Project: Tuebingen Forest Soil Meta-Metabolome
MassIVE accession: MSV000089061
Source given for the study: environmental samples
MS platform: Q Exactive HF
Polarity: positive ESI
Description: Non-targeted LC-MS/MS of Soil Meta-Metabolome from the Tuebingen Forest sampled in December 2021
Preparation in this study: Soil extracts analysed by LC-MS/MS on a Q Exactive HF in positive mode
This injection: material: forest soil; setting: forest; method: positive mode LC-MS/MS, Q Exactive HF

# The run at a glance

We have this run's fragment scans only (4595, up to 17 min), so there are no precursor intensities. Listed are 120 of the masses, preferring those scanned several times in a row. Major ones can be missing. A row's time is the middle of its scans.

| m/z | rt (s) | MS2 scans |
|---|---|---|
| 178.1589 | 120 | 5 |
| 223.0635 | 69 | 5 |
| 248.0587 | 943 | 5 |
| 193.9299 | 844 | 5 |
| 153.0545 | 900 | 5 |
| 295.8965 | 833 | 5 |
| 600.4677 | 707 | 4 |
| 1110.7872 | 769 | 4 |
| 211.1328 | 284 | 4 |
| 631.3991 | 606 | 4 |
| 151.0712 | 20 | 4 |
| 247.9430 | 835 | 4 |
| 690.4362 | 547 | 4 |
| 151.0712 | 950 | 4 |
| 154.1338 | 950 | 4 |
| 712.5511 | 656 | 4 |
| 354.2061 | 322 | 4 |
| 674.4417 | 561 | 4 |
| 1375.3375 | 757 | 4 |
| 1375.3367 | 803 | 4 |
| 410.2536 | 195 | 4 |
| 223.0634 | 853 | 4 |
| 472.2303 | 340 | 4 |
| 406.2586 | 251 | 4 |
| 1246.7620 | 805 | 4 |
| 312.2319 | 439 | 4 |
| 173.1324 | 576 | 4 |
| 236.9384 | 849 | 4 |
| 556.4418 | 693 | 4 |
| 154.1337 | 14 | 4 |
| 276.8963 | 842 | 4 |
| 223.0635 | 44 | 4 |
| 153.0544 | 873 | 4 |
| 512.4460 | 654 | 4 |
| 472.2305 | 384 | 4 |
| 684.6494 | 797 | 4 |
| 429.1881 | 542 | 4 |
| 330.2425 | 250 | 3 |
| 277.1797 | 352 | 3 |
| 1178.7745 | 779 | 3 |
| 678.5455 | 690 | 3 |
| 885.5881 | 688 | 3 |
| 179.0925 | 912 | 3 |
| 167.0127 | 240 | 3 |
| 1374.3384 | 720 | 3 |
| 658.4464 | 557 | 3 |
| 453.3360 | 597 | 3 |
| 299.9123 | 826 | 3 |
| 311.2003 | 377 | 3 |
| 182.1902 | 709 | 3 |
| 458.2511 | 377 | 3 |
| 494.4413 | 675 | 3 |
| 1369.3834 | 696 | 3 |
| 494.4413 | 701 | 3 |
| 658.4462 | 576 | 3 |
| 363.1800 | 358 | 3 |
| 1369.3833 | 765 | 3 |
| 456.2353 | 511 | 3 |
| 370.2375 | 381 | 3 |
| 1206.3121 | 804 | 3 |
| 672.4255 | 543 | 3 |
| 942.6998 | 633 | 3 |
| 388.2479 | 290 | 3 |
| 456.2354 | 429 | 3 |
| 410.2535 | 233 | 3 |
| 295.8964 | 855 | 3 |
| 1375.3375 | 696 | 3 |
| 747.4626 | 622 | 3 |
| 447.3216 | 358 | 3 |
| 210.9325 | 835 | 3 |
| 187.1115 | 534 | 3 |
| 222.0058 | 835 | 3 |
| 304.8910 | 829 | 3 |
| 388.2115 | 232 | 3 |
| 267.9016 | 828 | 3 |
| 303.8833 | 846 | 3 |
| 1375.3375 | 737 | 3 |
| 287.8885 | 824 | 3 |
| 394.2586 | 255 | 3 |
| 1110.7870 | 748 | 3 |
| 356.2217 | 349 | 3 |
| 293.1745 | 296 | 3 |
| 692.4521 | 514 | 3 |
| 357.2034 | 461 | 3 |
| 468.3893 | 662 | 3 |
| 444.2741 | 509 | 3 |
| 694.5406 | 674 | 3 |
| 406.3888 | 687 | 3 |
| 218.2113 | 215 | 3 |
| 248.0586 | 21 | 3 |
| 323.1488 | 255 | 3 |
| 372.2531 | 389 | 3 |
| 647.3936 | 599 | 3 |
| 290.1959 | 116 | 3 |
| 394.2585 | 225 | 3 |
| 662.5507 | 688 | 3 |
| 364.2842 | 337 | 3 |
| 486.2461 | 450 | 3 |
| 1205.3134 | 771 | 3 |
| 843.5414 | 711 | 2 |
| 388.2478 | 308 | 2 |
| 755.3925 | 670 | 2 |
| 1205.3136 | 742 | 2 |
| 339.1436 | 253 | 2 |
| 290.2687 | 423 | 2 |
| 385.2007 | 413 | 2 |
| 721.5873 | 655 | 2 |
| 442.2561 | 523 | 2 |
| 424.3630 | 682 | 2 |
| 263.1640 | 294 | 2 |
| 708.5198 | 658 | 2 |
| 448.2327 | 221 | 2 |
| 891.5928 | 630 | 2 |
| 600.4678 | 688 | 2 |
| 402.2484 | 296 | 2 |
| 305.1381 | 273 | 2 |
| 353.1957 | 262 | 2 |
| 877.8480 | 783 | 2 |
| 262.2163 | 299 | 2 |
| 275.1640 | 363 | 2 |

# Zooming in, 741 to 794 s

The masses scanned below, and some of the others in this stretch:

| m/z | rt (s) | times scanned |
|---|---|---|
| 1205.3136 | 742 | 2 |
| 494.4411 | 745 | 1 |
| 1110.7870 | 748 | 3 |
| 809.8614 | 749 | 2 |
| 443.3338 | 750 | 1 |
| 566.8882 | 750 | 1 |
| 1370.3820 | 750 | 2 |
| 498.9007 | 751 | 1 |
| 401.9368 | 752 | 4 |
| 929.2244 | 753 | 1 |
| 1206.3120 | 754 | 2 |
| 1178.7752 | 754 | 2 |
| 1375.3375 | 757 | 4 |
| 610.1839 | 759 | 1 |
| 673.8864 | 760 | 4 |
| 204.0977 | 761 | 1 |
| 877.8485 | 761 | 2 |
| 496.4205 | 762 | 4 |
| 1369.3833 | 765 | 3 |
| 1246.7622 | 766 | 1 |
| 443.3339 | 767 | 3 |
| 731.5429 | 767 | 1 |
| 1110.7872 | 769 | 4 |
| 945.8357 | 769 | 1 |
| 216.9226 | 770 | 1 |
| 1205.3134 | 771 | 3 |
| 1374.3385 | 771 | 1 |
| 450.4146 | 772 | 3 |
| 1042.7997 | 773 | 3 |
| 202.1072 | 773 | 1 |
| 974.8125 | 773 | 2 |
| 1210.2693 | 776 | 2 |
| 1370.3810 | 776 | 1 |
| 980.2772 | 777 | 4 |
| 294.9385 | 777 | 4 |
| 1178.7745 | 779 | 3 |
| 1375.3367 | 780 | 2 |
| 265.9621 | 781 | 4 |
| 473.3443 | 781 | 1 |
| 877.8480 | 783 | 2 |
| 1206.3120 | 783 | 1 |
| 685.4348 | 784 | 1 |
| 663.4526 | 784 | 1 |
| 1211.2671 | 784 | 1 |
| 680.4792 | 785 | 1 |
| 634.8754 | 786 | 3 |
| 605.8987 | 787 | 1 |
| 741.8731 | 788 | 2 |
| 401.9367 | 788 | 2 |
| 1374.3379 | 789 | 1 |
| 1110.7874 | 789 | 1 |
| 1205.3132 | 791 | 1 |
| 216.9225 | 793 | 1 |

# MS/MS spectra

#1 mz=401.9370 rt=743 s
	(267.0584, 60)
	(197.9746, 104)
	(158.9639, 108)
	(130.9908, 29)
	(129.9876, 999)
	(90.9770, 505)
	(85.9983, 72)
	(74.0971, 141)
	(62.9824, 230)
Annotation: Likely inorganic or metal-containing ion. (p = 0.80)

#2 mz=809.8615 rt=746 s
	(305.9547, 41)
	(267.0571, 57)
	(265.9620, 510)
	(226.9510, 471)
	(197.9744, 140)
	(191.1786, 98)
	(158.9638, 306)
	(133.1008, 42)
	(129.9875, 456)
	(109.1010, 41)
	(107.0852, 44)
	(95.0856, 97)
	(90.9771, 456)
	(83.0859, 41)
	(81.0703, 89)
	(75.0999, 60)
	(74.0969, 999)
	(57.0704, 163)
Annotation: By mass alone: 95.0856 C7H11+, 81.0703 C6H9+, 74.0969 C4H12N+. No formula scored well. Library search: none.

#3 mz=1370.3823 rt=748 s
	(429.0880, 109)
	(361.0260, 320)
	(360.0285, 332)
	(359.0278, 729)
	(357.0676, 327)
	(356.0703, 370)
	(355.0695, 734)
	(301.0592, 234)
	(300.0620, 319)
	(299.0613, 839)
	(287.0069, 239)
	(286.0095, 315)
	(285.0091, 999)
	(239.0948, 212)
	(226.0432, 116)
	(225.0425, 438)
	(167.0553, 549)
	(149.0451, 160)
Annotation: Likely siloxane background ion. (p = 0.95)

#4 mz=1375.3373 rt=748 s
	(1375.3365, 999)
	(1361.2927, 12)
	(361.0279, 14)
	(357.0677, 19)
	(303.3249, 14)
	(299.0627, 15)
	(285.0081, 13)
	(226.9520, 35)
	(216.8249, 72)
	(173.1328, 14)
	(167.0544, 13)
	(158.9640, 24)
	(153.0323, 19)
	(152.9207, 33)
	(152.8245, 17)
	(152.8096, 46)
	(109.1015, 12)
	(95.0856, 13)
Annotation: By mass alone: 109.1015 C8H13+, 95.0856 C7H11+. No formula scored well. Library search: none.

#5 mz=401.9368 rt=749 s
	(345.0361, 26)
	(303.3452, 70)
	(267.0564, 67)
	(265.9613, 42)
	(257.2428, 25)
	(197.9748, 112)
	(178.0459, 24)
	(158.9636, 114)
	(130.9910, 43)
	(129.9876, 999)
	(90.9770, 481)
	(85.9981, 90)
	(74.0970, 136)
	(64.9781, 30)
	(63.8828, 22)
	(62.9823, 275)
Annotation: Likely inorganic or metal-containing ion. (p = 0.80)

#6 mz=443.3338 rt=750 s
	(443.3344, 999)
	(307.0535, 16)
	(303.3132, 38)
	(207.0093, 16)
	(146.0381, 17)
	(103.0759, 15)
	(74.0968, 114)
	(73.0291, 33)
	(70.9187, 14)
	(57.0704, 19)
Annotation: Best ion formula, uncertain: C23H48NaO6+. This scan alone may not settle the call.

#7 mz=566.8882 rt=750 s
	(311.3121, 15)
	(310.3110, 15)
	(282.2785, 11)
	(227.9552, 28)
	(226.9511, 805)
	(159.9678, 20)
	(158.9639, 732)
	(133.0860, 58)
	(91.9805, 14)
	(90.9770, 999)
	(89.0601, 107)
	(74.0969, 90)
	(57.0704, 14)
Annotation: Likely salt cluster ion. (p = 0.80)

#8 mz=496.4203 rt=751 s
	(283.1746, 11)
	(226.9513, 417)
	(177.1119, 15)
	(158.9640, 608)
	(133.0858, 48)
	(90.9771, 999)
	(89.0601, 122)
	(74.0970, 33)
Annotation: Best ion formula, uncertain: C26H58NO7+. Some main peaks are unassigned, so the spectrum may be mixed.

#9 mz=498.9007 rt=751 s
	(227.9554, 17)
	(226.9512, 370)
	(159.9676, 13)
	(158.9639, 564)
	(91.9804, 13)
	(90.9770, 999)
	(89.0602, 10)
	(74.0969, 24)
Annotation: Likely salt cluster ion. (p = 0.96)

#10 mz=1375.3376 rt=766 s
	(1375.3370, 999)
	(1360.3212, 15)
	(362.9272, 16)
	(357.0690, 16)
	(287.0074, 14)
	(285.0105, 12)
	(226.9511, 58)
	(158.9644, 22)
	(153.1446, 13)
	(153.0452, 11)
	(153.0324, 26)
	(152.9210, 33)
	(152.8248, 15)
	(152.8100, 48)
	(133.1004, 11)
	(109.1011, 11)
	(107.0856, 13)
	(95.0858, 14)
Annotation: By mass alone: 109.1011 C8H13+, 107.0856 C8H11+, 95.0858 C7H11+. No formula scored well. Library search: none.

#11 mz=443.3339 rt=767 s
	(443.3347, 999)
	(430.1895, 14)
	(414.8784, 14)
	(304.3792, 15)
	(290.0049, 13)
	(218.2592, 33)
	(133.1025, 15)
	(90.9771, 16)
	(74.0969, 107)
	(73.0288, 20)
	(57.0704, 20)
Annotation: The ion is C23H48NaO6+. This ion alone may not settle the call.

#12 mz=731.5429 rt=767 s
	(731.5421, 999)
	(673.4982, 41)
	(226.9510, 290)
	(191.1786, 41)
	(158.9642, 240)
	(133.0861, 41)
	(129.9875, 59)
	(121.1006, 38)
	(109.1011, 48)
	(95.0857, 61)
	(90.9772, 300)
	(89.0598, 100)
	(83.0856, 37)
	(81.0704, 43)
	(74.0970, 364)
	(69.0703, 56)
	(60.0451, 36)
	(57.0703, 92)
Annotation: Best ion formula, uncertain: C42H76NaO8+. The call may need more than this one scan. Some main peaks are unassigned, so the spectrum may be mixed.

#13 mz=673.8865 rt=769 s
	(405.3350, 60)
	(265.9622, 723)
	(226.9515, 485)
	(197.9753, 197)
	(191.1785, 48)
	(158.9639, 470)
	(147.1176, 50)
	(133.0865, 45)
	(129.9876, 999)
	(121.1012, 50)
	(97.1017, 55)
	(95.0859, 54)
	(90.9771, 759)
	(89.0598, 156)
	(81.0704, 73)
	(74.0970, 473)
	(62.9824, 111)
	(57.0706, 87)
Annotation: Likely inorganic or metal-containing ion. This scan alone may not settle the call. (p = 0.78)

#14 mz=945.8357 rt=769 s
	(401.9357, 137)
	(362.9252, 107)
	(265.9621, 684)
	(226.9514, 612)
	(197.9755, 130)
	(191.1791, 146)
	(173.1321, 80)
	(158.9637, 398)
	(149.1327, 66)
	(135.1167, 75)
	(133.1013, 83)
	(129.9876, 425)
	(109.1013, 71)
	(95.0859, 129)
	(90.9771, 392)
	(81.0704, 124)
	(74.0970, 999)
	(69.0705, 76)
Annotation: By mass alone: 149.1327 C11H17+, 109.1013 C8H13+, 95.0859 C7H11+, 81.0704 C6H9+. No formula scored well. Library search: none.

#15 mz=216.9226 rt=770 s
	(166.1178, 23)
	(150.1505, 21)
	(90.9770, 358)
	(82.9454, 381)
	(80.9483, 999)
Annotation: Reads as salt cluster ion (C2O2ClF3Na3+). (p = 0.97)

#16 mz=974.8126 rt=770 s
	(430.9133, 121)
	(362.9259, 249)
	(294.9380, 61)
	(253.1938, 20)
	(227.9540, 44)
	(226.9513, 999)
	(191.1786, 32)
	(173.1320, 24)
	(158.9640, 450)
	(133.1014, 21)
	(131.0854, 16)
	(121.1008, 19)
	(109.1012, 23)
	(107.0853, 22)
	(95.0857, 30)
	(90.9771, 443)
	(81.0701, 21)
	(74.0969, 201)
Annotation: Likely salt cluster ion. (p = 0.88)

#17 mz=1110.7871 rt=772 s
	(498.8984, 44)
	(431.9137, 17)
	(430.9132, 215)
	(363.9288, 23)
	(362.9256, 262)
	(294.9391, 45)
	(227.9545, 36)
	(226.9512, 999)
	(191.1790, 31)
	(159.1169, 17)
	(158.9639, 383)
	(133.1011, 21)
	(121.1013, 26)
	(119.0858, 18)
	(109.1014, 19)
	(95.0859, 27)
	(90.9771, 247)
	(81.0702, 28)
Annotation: Likely salt cluster ion. (p = 0.89)

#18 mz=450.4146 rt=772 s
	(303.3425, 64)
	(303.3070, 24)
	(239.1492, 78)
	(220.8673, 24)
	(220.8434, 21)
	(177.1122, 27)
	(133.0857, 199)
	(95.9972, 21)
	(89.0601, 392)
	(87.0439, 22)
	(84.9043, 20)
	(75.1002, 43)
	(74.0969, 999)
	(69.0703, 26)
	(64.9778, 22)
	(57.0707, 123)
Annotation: Best ion formula, uncertain: C25H56NO5+. (p = 0.66).
Peak formulas, by exact mass: m/z 57.0707 C4H9+

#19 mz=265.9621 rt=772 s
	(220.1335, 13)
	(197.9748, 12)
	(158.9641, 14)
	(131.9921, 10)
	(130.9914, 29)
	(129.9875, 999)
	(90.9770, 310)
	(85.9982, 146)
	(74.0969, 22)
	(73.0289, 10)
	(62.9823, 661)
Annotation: Likely inorganic or metal-containing ion. (p = 0.80)

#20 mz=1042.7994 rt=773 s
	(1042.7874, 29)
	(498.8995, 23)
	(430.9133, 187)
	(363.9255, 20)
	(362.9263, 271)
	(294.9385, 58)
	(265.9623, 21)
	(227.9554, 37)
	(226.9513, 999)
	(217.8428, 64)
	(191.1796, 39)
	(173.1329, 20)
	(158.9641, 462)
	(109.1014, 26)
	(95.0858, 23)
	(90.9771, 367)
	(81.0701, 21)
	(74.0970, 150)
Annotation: Likely salt cluster ion. (p = 0.90)

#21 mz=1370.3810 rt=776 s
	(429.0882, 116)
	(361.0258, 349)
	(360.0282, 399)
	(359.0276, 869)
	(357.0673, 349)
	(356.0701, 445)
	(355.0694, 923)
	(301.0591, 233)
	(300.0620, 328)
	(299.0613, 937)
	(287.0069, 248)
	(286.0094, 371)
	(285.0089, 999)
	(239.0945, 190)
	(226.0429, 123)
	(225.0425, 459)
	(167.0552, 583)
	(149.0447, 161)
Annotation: Likely siloxane background ion. (p = 0.95)

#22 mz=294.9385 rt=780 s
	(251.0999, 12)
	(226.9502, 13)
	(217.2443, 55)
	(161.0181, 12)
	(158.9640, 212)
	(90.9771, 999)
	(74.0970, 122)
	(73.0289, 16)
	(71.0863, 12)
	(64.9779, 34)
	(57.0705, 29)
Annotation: Likely salt cluster ion. (p = 0.80)

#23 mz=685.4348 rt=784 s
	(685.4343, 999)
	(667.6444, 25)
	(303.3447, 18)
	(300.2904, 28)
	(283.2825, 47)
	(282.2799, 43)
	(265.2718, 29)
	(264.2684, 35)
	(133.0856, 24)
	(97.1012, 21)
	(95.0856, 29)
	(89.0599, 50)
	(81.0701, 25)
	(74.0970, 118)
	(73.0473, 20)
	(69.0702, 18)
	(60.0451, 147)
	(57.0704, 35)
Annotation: The ion is C42H63NaO4P+. This ion alone may not settle the call.

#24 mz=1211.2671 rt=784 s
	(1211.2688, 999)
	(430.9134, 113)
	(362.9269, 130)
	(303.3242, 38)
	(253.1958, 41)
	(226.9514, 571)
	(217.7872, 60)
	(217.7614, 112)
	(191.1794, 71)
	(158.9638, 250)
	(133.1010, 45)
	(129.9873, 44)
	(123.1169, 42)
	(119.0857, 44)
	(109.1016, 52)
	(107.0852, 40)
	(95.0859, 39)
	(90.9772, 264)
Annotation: By mass alone: 123.1169 C9H15+, 119.0857 C9H11+, 109.1016 C8H13+, 107.0852 C8H11+, 95.0859 C7H11+. No formula scored well. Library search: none.

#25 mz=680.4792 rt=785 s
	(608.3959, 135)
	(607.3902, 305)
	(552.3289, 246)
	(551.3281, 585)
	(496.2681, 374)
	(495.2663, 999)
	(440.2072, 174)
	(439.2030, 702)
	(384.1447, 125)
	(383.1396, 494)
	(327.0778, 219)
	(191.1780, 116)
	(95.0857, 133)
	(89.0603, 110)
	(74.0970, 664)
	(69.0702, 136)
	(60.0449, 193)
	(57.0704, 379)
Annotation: Best ion formula, uncertain: C42H67NO4P+. (p = 0.68).
Peak formulas, by exact mass: m/z 607.3902 C38H56O4P+ loss of C4H11N | m/z 551.3281 C34H48O4P+ loss of C8H19N | m/z 495.2663 C30H40O4P+ loss of C12H27N | m/z 439.2030 C26H32O4P+ | m/z 327.0778 C18H16O4P+ | m/z 95.0857 C7H11+ | m/z 69.0702 C5H9+ | m/z 57.0704 C4H9+

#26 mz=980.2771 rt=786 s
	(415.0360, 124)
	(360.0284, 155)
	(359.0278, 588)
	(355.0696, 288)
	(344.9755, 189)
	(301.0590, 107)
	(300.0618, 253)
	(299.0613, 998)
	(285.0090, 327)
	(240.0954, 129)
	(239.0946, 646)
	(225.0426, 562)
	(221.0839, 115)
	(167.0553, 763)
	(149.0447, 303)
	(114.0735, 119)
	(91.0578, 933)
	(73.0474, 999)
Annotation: Likely siloxane background ion. (p = 0.95)

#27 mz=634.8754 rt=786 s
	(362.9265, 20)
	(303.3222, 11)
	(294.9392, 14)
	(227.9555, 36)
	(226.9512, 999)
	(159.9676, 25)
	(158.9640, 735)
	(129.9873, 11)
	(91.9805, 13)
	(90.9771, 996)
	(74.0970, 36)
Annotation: Likely salt cluster ion. (p = 0.80)

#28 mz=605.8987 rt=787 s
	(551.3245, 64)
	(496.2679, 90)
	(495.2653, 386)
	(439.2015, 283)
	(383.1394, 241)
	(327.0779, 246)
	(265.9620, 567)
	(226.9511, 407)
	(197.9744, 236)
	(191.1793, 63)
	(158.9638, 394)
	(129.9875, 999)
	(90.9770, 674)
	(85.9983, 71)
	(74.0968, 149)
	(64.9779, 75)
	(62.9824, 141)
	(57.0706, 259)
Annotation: Likely inorganic or metal-containing ion. (p = 0.80)

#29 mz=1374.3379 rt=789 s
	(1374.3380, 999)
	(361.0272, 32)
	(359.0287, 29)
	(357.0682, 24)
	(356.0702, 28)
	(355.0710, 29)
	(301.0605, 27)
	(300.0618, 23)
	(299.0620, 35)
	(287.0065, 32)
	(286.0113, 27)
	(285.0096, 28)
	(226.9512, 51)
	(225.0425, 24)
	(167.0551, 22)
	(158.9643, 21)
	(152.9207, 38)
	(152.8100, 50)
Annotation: No formula scored well. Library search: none.

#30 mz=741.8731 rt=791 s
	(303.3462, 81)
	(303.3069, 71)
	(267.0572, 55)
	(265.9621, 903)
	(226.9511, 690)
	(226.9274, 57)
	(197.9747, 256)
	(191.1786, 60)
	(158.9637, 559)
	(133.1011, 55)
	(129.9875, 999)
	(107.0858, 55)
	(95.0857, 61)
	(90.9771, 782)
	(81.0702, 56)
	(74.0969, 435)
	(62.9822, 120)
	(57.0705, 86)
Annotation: By mass alone: 107.0858 C8H11+, 95.0857 C7H11+, 81.0702 C6H9+, 74.0969 C4H12N+. No formula scored well. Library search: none.

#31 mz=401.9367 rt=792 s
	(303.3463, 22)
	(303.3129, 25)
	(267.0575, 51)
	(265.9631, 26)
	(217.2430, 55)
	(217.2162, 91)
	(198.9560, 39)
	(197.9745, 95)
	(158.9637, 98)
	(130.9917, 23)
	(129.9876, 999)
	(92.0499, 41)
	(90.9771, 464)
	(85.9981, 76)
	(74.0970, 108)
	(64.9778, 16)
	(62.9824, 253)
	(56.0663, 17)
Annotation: Likely inorganic or metal-containing ion. (p = 0.80)

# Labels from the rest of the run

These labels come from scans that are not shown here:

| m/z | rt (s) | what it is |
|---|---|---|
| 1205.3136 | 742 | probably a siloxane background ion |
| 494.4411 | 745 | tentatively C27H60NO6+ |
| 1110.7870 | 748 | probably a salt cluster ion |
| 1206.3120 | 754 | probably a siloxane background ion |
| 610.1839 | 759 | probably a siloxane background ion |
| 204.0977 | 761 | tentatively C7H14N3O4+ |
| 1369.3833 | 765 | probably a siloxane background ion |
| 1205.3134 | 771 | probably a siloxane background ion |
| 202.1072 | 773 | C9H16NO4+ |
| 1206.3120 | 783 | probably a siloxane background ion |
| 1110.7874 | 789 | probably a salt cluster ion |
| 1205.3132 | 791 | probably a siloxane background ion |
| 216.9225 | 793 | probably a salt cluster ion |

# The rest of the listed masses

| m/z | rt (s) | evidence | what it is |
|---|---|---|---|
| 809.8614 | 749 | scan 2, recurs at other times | not assigned (perhaps background, or a peak's tail) |
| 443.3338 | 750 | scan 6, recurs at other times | tentatively C23H48NaO6+ (perhaps background, or a peak's tail) |
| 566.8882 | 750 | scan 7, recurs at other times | probably a salt cluster ion (perhaps background, or a peak's tail) |
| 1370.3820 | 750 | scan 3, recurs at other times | probably a siloxane background ion (perhaps background, or a peak's tail) |
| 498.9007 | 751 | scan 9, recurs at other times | probably a salt cluster ion (perhaps background, or a peak's tail) |
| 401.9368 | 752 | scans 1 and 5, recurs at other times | probably an inorganic or metal-containing ion (perhaps background, or a peak's tail) |
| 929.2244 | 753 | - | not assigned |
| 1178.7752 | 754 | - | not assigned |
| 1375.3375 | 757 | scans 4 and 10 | not assigned |
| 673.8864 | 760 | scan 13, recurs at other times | probably an inorganic or metal-containing ion (perhaps background, or a peak's tail) |
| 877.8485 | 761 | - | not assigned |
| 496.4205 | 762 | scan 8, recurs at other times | tentatively C26H58NO7+ (the spectrum may be mixed) (perhaps background, or a peak's tail) |
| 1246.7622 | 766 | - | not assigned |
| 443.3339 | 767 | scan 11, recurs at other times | probably C23H48NaO6+ (perhaps background, or a peak's tail) |
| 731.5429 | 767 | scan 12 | tentatively C42H76NaO8+ (the spectrum may be mixed) |
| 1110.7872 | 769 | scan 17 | probably a salt cluster ion |
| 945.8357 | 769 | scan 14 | not assigned |
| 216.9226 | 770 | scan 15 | probably a salt cluster ion |
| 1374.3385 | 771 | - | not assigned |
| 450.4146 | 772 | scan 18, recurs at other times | tentatively C25H56NO5+ (perhaps background, or a peak's tail) |
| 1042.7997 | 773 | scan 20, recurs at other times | probably a salt cluster ion (perhaps background, or a peak's tail) |
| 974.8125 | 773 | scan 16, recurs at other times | probably a salt cluster ion (perhaps background, or a peak's tail) |
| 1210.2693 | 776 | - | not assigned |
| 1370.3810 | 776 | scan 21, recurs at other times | probably a siloxane background ion (perhaps background, or a peak's tail) |
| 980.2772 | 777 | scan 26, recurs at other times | probably a siloxane background ion (perhaps background, or a peak's tail) |
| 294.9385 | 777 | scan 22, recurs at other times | probably a salt cluster ion (perhaps background, or a peak's tail) |
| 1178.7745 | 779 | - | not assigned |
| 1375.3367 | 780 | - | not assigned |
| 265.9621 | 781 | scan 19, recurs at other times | probably an inorganic or metal-containing ion (perhaps background, or a peak's tail) |
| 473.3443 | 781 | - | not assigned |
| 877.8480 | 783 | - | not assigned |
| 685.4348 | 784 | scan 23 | probably C42H63NaO4P+ |
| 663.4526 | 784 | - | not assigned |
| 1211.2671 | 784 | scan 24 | not assigned |
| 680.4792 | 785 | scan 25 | tentatively C42H67NO4P+ |
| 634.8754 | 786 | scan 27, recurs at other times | probably a salt cluster ion (perhaps background, or a peak's tail) |
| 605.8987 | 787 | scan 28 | probably an inorganic or metal-containing ion |
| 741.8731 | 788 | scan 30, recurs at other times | not assigned (perhaps background, or a peak's tail) |
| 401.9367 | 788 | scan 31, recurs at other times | probably an inorganic or metal-containing ion (perhaps background, or a peak's tail) |
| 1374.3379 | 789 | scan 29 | not assigned |